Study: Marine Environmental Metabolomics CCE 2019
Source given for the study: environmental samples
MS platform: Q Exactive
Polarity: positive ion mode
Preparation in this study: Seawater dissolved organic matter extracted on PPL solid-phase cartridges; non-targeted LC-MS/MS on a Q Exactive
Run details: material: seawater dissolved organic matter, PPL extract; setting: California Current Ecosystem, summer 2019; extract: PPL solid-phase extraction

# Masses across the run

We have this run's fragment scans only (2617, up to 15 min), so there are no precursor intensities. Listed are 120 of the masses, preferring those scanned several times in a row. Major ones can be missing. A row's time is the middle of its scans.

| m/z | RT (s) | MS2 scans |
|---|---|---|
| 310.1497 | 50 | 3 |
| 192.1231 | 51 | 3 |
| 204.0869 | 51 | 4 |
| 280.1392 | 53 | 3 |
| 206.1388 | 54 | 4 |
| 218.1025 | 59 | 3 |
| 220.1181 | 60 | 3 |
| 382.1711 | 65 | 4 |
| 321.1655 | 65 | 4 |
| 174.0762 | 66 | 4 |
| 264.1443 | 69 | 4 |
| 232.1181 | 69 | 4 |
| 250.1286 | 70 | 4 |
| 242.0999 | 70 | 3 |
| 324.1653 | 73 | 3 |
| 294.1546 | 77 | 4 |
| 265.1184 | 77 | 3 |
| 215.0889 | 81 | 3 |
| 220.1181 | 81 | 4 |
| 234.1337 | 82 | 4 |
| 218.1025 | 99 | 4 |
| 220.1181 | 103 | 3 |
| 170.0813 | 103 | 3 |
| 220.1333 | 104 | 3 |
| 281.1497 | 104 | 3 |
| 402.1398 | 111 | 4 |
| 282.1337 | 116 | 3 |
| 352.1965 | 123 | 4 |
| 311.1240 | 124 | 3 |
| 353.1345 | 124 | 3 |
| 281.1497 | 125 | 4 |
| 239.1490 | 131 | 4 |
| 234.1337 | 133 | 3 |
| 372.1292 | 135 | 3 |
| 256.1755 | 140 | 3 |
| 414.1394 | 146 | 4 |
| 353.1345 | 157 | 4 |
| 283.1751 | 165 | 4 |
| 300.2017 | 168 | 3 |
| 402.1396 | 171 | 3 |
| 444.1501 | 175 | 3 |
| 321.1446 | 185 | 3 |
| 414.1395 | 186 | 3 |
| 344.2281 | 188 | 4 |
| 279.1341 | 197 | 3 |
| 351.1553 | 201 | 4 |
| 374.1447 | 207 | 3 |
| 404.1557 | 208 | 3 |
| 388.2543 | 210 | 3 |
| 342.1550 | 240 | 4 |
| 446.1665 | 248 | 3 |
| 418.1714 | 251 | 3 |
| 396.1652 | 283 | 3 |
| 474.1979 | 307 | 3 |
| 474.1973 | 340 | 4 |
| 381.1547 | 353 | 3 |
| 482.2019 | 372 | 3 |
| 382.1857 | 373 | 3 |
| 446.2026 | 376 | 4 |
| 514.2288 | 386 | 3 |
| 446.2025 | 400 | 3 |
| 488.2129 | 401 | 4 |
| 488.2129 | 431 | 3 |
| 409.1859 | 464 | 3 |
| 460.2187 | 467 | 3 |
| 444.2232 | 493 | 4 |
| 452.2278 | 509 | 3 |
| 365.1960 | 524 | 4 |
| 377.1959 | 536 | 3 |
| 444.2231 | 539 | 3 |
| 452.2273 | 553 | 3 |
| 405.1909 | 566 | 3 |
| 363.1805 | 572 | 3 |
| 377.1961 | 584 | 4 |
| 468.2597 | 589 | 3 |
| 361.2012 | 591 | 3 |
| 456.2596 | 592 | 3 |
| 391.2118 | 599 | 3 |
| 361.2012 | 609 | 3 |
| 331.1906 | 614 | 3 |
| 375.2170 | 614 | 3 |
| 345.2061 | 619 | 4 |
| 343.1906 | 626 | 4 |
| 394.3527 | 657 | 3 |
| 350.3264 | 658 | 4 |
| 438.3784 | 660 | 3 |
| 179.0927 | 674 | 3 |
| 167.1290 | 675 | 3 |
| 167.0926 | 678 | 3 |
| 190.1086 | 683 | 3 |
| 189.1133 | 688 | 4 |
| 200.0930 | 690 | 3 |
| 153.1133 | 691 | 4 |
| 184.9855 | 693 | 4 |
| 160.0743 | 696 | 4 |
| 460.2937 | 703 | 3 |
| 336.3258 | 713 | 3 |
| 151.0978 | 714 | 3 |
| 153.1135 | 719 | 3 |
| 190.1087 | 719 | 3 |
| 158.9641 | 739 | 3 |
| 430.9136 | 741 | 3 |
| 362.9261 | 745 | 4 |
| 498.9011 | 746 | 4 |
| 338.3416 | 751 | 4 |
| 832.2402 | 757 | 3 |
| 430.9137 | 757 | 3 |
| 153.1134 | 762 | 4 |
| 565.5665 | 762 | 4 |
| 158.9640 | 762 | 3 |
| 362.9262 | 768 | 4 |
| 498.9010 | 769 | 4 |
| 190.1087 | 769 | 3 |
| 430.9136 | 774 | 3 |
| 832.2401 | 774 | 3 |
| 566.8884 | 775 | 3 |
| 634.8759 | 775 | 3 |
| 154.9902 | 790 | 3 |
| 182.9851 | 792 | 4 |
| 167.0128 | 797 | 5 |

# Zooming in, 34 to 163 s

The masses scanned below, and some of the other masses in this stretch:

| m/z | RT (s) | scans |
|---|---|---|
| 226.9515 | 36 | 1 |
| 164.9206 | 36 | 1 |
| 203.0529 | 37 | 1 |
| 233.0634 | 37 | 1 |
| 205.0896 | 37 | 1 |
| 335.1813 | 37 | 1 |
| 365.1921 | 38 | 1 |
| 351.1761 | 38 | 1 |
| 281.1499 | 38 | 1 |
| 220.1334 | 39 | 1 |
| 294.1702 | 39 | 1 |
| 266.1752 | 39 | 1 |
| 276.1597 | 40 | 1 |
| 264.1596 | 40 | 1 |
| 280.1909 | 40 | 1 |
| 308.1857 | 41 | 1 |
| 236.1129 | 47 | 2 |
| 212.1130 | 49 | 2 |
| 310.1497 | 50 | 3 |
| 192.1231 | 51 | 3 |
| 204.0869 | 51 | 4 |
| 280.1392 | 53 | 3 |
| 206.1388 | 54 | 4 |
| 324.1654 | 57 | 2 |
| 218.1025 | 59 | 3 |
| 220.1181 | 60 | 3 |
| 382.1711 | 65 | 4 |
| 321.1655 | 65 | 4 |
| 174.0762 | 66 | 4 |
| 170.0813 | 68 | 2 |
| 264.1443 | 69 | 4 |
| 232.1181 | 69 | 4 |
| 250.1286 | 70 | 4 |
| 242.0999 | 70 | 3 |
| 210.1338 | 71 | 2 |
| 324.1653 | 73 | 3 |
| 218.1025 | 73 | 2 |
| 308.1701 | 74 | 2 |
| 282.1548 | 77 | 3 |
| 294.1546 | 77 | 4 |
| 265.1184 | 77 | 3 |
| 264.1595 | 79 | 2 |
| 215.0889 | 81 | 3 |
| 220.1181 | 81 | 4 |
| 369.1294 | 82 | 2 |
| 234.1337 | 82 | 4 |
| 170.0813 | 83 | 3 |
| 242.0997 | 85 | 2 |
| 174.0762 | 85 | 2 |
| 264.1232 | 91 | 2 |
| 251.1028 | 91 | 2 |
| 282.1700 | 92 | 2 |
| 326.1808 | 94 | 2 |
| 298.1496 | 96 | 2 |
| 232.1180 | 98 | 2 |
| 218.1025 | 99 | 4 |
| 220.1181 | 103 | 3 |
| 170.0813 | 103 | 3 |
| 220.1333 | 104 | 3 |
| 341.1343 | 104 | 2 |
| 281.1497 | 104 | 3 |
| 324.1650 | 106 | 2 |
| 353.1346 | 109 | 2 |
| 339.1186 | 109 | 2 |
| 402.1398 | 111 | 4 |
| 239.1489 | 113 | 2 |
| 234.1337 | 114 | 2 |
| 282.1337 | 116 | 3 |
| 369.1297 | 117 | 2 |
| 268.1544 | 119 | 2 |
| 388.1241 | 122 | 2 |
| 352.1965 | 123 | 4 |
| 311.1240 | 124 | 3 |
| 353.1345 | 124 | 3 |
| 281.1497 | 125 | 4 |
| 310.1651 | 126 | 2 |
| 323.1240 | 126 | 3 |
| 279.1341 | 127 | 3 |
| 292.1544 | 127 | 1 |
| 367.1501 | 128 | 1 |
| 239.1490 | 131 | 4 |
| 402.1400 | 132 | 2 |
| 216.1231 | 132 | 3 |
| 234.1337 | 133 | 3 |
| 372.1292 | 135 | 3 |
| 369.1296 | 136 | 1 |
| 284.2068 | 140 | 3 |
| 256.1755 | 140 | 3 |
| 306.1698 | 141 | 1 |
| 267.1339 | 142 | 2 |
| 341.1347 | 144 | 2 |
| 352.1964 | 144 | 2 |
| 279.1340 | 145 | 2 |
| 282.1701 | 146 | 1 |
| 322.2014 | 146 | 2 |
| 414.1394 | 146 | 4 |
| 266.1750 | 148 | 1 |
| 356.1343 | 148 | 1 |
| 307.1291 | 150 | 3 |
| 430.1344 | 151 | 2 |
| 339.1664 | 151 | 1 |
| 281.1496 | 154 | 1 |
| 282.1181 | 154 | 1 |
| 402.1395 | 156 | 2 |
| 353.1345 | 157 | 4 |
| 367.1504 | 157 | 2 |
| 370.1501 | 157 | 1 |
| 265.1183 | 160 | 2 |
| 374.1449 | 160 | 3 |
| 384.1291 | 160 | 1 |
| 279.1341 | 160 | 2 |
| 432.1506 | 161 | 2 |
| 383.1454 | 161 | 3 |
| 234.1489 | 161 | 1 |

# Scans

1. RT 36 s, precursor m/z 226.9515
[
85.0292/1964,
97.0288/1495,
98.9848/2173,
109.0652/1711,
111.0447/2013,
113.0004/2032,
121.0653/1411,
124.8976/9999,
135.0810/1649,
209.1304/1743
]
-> Reads as salt cluster ion. A better scan would help confirm this.

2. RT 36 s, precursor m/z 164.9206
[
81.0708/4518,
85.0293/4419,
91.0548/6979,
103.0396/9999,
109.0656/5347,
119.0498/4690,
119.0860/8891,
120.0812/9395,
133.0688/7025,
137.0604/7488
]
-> Unassigned.

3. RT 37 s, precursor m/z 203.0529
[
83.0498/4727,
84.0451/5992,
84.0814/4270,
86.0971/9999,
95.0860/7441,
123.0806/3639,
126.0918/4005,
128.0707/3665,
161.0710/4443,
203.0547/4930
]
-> By mass alone: 84.0451 C4H6NO+. Possible markers: 84.0451 (glutamate or glutamine fragment).

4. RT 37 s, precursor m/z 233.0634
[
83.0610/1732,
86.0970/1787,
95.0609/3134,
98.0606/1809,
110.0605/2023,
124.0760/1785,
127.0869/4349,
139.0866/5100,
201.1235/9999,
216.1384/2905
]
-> By mass alone: 110.0605 C6H8NO+, 98.0606 C5H8NO+, 95.0609 C5H7N2+, 83.0610 C4H7N2+.

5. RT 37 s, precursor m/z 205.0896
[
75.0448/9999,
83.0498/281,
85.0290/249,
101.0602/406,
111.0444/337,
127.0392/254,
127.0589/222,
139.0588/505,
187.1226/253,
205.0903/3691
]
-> Tentative formulas, best first: C9H17O3S+ 0.68. Under C9H17O3S+: fragment formulas: 139.0588 C8H11S+, 101.0602 C5H9O2+, 75.0448 C3H7O2+.

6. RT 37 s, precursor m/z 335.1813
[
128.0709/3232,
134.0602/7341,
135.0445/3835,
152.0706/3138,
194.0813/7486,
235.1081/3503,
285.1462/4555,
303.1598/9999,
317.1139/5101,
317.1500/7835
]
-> Ion formula probably C14H27N2O7+. This ion alone may not settle the call.
Assigned peaks: 128.0709: C6H10NO2+; 134.0602: C8H8NO+; 135.0445: C8H7O2+; 152.0706: C8H10NO2+; 235.1081: C12H15N2O3+; 285.1462: C13H21N2O5+

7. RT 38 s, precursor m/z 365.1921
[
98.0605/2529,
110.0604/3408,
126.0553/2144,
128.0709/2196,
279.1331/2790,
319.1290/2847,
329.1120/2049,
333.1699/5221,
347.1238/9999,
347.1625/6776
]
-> Ion formula probably C15H29N2O8+. This ion alone may not settle the call.
Assigned peaks: 98.0605: C5H8NO+; 110.0604: C6H8NO+; 126.0553: C6H8NO2+; 128.0709: C6H10NO2+

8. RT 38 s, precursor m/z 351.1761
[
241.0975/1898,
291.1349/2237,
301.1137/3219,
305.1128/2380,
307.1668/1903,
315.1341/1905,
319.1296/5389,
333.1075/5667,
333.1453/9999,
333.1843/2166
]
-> Unknown.

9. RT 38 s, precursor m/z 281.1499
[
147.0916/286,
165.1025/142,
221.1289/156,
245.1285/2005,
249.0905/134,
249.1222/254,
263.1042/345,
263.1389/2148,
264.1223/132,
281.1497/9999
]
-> The ion is C14H21N2O4+.

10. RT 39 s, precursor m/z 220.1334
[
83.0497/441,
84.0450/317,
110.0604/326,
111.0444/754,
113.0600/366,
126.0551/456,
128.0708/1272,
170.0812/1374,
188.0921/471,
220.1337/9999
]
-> Likely formula C13H17NO2 ([M+H]+, ion C13H18NO2+).
Assigned peaks: 83.0497: C5H7O+; 84.0450: C4H6NO+; 110.0604: C6H8NO+; 111.0444: C6H7O2+; 113.0600: C6H9O2+; 126.0551: C6H8NO2+; 128.0708: C6H10NO2+; 220.1337: C13H18NO2+ (precursor)

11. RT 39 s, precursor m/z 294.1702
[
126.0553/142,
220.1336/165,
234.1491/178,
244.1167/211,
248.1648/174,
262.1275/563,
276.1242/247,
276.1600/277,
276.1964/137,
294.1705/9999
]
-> Ion formula probably C16H24NO4+.
Assigned peaks: 126.0553: C6H8NO2+; 220.1336: C13H18NO2+; 234.1491: C14H20NO2+; 248.1648: C15H22NO2+; 276.1600: C16H22NO3+; 294.1705: C16H24NO4+ (precursor)

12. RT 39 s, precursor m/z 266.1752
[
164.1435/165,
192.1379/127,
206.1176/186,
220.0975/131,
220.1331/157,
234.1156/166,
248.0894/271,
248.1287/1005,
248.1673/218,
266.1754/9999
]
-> Ion formula probably C15H24NO3+.

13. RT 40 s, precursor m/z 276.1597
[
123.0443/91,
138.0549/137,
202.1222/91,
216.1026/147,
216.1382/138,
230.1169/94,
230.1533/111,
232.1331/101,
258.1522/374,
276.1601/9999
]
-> The ion is C16H22NO3+.
Assigned peaks: 123.0443: C7H7O2+; 138.0549: C7H8NO2+; 216.1026: C13H14NO2+; 216.1382: C14H18NO+; 232.1331: C14H18NO2+; 276.1601: C16H22NO3+ (precursor)
Possible structures for C16H21NO3 [M+H]+ (probability): O=C1CC2=C(CCCN3CCC4=CCC(O)CC423)CO1 (0.06); Annotine, CC12CC34C5CCCN3CC=CC4(O)C1CC5OC2=O (0.06); Annotinine, CC1CC23C4CCCN2CC2OC2C13C1CC4OC1=O (0.06); none of these (0.82)

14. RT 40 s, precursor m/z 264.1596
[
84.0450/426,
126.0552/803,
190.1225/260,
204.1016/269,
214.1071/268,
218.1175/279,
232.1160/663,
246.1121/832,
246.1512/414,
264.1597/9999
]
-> Ion formula probably C15H22NO3+.
Assigned peaks: 84.0450: C4H6NO+; 126.0552: C6H8NO2+; 190.1225: C12H16NO+; 218.1175: C13H16NO2+; 264.1597: C15H22NO3+ (precursor)

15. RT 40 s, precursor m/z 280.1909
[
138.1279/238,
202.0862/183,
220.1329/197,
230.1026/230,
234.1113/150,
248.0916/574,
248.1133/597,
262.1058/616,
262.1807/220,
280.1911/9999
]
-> Ion formula probably C16H26NO3+. This ion alone may not settle the call.

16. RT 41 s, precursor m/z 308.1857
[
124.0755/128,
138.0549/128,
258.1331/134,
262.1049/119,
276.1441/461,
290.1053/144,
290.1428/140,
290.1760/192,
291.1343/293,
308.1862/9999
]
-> Likely formula C17H25NO4 ([M+H]+, ion C17H26NO4+). A better scan would help confirm this.
Assigned peaks: 124.0755: C7H10NO+; 138.0549: C7H8NO2+; 290.1760: C17H24NO3+; 308.1862: C17H26NO4+ (precursor)

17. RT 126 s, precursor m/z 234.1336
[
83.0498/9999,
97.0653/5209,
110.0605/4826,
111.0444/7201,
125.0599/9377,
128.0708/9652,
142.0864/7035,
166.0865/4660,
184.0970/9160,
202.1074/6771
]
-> Tentatively N-(4-hydroxy-2,5-dimethoxy-6-methyloxan-3-yl)acetamide, COC1OC(C)C(OC)C(O)C1NC(C)=O or a related isomer (C10H19NO5, [M+H]+). Class: Organooxygen compounds.
Assigned peaks: 83.0498: C5H7O+; 97.0653: C6H9O+; 110.0605: C6H8NO+; 111.0444: C6H7O2+; 125.0599: C7H9O2+; 128.0708: C6H10NO2+; 142.0864: C7H12NO2+; 166.0865: C9H12NO2+; 184.0970: C9H14NO3+; 202.1074: C9H16NO4+

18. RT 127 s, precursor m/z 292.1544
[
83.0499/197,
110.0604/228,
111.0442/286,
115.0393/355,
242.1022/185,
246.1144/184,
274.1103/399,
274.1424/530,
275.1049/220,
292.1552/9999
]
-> Likely formula C16H21NO4 ([M+H]+, ion C16H22NO4+).
Assigned peaks: 83.0499: C5H7O+; 110.0604: C6H8NO+; 111.0442: C6H7O2+; 115.0393: C5H7O3+; 246.1144: C14H16NO3+; 292.1552: C16H22NO4+ (precursor)
Possible structures for C16H21NO4 [M+H]+ (probability): 4-cyano-4-(3,4-dimethoxyphenyl)-5-methylhexanoic acid, COc1ccc(C(C#N)(CCC(=O)O)C(C)C)cc1OC (0.13); OC1OCC(c2ccccc2)N2CCC3(CC12)OCCO3 (0.03); none of these (0.84)

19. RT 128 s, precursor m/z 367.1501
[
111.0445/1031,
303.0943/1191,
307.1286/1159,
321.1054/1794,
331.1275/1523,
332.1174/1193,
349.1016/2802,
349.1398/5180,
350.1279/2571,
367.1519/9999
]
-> Ion formula probably C17H23N2O7+. This ion alone may not settle the call.
Assigned peaks: 111.0445: C6H7O2+; 349.1398: C17H21N2O6+; 367.1519: C17H23N2O7+ (precursor)

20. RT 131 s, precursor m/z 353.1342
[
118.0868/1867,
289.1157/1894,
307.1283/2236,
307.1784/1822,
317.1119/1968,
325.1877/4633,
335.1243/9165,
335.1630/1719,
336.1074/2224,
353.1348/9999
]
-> Ion formula probably C16H21N2O7+.

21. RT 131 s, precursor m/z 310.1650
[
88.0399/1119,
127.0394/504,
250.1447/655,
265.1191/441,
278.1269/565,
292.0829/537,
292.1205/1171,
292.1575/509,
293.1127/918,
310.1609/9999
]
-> Losses from the precursor: C2H4O2 to 250.1447. By mass alone: 127.0394 C6H7O3+, 88.0399 C3H6NO2+.

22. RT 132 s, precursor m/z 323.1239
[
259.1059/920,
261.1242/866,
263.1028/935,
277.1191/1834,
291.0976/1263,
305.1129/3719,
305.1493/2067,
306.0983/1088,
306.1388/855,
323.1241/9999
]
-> The ion is C15H19N2O6+.
Assigned peaks: 259.1059: C11H17NO6+•; 261.1242: C14H17N2O3+; 263.1028: C13H15N2O4+; 277.1191: C14H17N2O4+; 291.0976: C14H15N2O5+; 306.0983: C15H16NO6+; 323.1241: C15H19N2O6+ (precursor)

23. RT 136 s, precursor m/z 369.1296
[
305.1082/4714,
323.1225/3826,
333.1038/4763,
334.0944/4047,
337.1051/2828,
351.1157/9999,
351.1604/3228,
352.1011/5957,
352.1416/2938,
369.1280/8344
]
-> Losses from the precursor: CH4O to 337.1051, H2O + NH3 to 334.0944.

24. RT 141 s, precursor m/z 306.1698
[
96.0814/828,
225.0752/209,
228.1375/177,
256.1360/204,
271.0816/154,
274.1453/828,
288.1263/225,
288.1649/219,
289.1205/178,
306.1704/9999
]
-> Likely formula C17H23NO4 ([M+H]+, ion C17H24NO4+).
Assigned peaks: 96.0814: C6H10N+; 274.1453: C16H20NO3+; 306.1704: C17H24NO4+ (precursor)
Possible structures for C17H23NO4 [M+H]+ (probability): COC1CC=C2CCN3CCCC4(O)COC(=O)C=C4C23C1 (0.18); none of these (0.82)

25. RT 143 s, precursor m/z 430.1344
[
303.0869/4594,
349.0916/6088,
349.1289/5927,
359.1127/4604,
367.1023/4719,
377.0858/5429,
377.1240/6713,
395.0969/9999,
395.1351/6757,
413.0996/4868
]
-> Likely formula C18H20O11 ([M+NH4]+, ion C18H24NO11+).

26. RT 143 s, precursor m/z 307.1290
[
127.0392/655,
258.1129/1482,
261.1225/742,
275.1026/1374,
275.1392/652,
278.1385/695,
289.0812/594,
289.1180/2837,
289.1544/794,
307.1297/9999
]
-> Ion formula probably C15H19N2O5+.

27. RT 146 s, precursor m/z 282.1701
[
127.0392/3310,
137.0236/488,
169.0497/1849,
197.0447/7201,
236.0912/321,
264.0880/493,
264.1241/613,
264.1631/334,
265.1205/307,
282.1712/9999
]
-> The ion is C15H24NO4+.

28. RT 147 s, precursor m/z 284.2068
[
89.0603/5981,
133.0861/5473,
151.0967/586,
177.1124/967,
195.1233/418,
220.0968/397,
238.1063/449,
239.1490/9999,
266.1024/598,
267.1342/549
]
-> Tentatively 3,6,9,12,15-Pentaoxaheptadecan-1-ol, CCOCCOCCOCCOCCOCCO (C12H26O6, [M+NH4]+). Class: Organooxygen compounds.
Assigned peaks: 89.0603: C4H9O2+; 133.0861: C6H13O3+; 151.0967: C6H15O4+; 195.1233: C8H19O5+; 239.1490: C10H23O6+
Possible structures for C12H26O6 [M+NH4]+ (probability): 3,6,9,12,15-Pentaoxaheptadecan-1-ol, CCOCCOCCOCCOCCOCCO (0.53); none of these (0.47)

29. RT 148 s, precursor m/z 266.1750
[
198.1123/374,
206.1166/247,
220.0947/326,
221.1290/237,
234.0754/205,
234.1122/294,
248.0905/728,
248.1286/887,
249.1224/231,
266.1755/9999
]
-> The ion is C15H24NO3+. A better scan would help confirm this.

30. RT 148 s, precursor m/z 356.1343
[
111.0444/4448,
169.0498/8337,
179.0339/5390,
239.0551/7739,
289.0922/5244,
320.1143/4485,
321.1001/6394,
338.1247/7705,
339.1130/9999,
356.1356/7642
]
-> The ion is C16H22NO8+.
Assigned peaks: 111.0444: C6H7O2+; 169.0498: C8H9O4+; 179.0339: C9H7O4+; 239.0551: C11H11O6+; 289.0922: C12H17O8+; 320.1143: C16H18NO6+; 338.1247: C16H20NO7+; 356.1356: C16H22NO8+ (precursor)

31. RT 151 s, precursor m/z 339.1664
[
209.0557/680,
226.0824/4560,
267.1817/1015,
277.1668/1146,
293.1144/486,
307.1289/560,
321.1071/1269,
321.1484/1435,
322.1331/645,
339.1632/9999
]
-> Unknown.

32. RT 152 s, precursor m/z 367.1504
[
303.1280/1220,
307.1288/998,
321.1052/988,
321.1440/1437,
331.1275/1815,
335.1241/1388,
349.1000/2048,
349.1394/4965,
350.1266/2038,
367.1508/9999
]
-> Unassigned.

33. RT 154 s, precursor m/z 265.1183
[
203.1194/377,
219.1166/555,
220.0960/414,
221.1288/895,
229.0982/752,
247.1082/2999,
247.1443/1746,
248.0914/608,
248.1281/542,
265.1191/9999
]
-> The ion is C13H17N2O4+.

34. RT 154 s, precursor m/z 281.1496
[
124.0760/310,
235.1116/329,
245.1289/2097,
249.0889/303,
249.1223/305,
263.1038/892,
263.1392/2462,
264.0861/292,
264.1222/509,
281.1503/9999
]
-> The ion is C14H21N2O4+. A better scan would help confirm this.
Assigned peaks: 124.0760: C7H10NO+; 245.1289: C14H17N2O2+; 263.1392: C14H19N2O3+; 281.1503: C14H21N2O4+ (precursor)

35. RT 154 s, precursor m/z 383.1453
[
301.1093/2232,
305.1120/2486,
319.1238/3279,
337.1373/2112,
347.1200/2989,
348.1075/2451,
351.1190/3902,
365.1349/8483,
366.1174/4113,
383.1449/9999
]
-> Ion formula probably C17H23N2O8+. A better scan would help confirm this.
Assigned peaks: 305.1120: C12H19NO8+•; 351.1190: C16H19N2O7+; 365.1349: C17H21N2O7+; 383.1449: C17H23N2O8+ (precursor)

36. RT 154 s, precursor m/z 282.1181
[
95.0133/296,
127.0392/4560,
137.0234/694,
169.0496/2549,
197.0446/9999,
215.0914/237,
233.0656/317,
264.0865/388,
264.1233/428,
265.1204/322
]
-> Likely formula C10H16O8 ([M+NH4]+, ion C10H20NO8+).
Assigned peaks: 127.0392: C6H7O3+; 137.0234: C7H5O3+; 169.0496: C8H9O4+; 197.0446: C9H9O5+

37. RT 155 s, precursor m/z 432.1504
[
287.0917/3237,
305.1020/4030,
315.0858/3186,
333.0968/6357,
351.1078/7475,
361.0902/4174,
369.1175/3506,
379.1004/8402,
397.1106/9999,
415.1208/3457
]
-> The ion is C18H26NO11+. A better scan would help confirm this.
Assigned peaks: 287.0917: C16H15O5+; 305.1020: C16H17O6+; 333.0968: C17H17O7+; 351.1078: C17H19O8+

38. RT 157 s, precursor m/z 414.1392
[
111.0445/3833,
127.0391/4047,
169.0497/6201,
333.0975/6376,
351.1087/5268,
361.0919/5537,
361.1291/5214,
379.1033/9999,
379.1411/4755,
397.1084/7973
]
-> Likely formula C18H20O10 ([M+NH4]+, ion C18H24NO10+).
Assigned peaks: 111.0445: C6H7O2+; 127.0391: C6H7O3+; 169.0497: C8H9O4+; 333.0975: C17H17O7+; 351.1087: C17H19O8+; 361.0919: C18H17O8+; 379.1033: C18H19O9+

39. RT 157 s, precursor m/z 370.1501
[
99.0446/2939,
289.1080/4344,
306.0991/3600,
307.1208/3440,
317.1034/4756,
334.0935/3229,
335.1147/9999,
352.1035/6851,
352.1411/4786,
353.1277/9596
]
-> Losses from the precursor: H2O to 352.1411, H2O + NH3 to 335.1147. By mass alone: 99.0446 C5H7O2+.

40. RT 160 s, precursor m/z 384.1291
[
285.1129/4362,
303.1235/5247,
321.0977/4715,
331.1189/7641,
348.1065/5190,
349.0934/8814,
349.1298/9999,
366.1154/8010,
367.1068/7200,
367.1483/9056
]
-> Ion formula probably C17H22NO9+.
Assigned peaks: 321.0977: C16H17O7+; 349.0934: C17H17O8+

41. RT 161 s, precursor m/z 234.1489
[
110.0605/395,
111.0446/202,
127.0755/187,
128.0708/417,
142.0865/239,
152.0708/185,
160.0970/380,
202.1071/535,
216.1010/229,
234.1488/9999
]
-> The ion is C14H20NO2+.
Assigned peaks: 110.0605: C6H8NO+; 111.0446: C6H7O2+; 127.0755: C7H11O2+; 128.0708: C6H10NO2+; 142.0865: C7H12NO2+; 152.0708: C8H10NO2+; 234.1488: C14H20NO2+ (precursor)

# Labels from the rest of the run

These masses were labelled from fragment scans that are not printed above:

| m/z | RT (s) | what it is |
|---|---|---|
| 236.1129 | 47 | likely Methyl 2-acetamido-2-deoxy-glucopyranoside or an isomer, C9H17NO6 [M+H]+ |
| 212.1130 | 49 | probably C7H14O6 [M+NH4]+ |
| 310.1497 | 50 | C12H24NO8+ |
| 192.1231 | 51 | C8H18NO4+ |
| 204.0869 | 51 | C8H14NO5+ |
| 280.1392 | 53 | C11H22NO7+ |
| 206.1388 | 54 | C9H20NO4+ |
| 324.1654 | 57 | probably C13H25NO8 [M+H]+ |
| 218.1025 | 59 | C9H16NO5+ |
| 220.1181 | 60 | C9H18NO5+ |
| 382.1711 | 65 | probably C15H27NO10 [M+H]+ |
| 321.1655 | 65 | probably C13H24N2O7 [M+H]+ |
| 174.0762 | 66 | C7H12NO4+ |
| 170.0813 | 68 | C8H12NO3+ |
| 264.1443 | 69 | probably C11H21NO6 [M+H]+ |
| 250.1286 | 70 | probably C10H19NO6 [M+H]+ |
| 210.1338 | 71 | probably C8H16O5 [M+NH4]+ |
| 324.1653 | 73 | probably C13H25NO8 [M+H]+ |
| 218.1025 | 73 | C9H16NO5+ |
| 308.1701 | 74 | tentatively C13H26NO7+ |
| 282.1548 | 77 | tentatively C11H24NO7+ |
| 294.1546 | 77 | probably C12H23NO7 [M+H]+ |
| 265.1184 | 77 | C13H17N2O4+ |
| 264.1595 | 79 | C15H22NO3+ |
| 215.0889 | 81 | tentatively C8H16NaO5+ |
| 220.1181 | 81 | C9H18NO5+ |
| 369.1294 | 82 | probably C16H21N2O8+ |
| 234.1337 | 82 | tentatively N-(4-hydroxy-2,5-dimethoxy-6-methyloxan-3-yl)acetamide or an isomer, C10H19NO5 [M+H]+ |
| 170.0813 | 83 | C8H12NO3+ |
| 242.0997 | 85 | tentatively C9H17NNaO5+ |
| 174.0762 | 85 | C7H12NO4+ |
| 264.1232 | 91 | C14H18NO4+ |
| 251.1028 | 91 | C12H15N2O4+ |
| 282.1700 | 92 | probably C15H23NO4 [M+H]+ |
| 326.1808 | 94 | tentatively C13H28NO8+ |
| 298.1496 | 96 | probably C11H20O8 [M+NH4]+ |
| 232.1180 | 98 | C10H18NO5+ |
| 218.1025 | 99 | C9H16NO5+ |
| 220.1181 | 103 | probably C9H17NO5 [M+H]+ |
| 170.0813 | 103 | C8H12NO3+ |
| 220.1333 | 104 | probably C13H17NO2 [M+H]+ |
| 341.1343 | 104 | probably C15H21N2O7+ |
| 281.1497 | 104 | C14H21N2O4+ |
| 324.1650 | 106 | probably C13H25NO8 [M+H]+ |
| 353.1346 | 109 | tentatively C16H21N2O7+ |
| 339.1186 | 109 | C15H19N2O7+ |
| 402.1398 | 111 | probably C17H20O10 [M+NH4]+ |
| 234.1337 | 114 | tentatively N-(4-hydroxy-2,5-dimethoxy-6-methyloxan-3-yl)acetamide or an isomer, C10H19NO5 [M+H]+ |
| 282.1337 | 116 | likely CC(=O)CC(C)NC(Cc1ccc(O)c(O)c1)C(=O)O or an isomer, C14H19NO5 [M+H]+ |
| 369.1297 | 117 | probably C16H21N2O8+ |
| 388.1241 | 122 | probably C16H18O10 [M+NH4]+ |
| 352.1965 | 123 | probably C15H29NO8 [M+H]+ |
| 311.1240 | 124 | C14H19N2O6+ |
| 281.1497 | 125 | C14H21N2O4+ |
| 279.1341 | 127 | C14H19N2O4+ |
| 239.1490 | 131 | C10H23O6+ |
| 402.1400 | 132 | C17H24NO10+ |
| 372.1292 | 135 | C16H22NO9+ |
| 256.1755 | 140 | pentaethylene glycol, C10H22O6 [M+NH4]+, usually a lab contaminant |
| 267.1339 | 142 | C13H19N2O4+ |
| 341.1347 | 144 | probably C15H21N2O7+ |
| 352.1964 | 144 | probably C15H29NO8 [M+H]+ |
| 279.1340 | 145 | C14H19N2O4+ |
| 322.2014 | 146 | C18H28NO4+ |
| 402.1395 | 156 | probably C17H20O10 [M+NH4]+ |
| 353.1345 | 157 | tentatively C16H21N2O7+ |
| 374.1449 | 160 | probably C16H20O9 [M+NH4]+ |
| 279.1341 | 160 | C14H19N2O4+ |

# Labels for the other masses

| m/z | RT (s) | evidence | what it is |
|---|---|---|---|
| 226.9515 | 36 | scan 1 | probably a salt cluster ion |
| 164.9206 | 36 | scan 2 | not assigned |
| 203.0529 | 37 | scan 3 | not assigned |
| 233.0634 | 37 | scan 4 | not assigned |
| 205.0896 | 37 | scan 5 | not assigned |
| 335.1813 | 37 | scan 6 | tentatively C14H27N2O7+ |
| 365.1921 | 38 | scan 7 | tentatively C15H29N2O8+ |
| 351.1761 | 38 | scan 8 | not assigned |
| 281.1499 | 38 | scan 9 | probably C14H21N2O4+ |
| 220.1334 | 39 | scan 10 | probably C13H17NO2 [M+H]+ |
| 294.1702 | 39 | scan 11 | tentatively C16H24NO4+ |
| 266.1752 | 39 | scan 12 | tentatively C15H24NO3+ |
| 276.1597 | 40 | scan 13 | C16H22NO3+ |
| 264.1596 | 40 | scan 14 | tentatively C15H22NO3+ |
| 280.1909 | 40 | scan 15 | tentatively C16H26NO3+ |
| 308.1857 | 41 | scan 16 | probably C17H25NO4 [M+H]+ |
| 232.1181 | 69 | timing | probably [M+H-H2O]+ of the molecule that gives 250.1286 (C10H19NO6) |
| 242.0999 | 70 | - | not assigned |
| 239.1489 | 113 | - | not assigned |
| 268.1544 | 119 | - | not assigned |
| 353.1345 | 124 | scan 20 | tentatively C16H21N2O7+ |
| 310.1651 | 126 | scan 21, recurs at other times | not assigned (perhaps background, or a peak's tail) |
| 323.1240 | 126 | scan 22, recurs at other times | C15H19N2O6+ (perhaps background, or a peak's tail) |
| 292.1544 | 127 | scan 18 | probably C16H21NO4 [M+H]+ |
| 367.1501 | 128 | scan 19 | tentatively C17H23N2O7+ |
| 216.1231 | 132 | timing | probably [M+H-H2O]+ of the molecule that gives 234.1337 (C10H19NO5) |
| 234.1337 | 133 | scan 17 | tentatively N-(4-hydroxy-2,5-dimethoxy-6-methyloxan-3-yl)acetamide or an isomer, C10H19NO5 [M+H]+ |
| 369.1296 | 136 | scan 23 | not assigned |
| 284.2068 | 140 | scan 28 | tentatively 3,6,9,12,15-Pentaoxaheptadecan-1-ol, C12H26O6 [M+NH4]+, usually a lab contaminant |
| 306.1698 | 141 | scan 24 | probably C17H23NO4 [M+H]+ |
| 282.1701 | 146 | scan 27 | probably C15H24NO4+ |
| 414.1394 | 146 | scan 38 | probably C18H20O10 [M+NH4]+ |
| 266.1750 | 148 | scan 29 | probably C15H24NO3+ |
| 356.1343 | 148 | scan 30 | C16H22NO8+ |
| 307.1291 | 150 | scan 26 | tentatively C15H19N2O5+ |
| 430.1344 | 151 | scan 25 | probably C18H20O11 [M+NH4]+ |
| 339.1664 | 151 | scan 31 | not assigned |
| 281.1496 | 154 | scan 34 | probably C14H21N2O4+ |
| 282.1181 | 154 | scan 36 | probably C10H16O8 [M+NH4]+ |
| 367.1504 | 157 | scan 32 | not assigned |
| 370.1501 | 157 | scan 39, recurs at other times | not assigned (perhaps background, or a peak's tail) |
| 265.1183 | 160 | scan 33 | probably C13H17N2O4+ |
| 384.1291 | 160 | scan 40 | tentatively C17H22NO9+ |
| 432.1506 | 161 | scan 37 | probably C18H26NO11+ |
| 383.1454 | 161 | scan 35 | tentatively C17H23N2O8+ |
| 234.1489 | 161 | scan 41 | C14H20NO2+ |

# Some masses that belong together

- At 70 s, 2 masses probably come from one molecule, C10H19NO6: 250.1286 [M+H]+ and 232.1181 [M+H-H2O]+.
- At 133 s, 2 masses probably come from one molecule, tentatively N-(4-hydroxy-2,5-dimethoxy-6-methyloxan-3-yl)acetamide or an isomer (C10H19NO5): 234.1337 [M+H]+ and 216.1231 [M+H-H2O]+.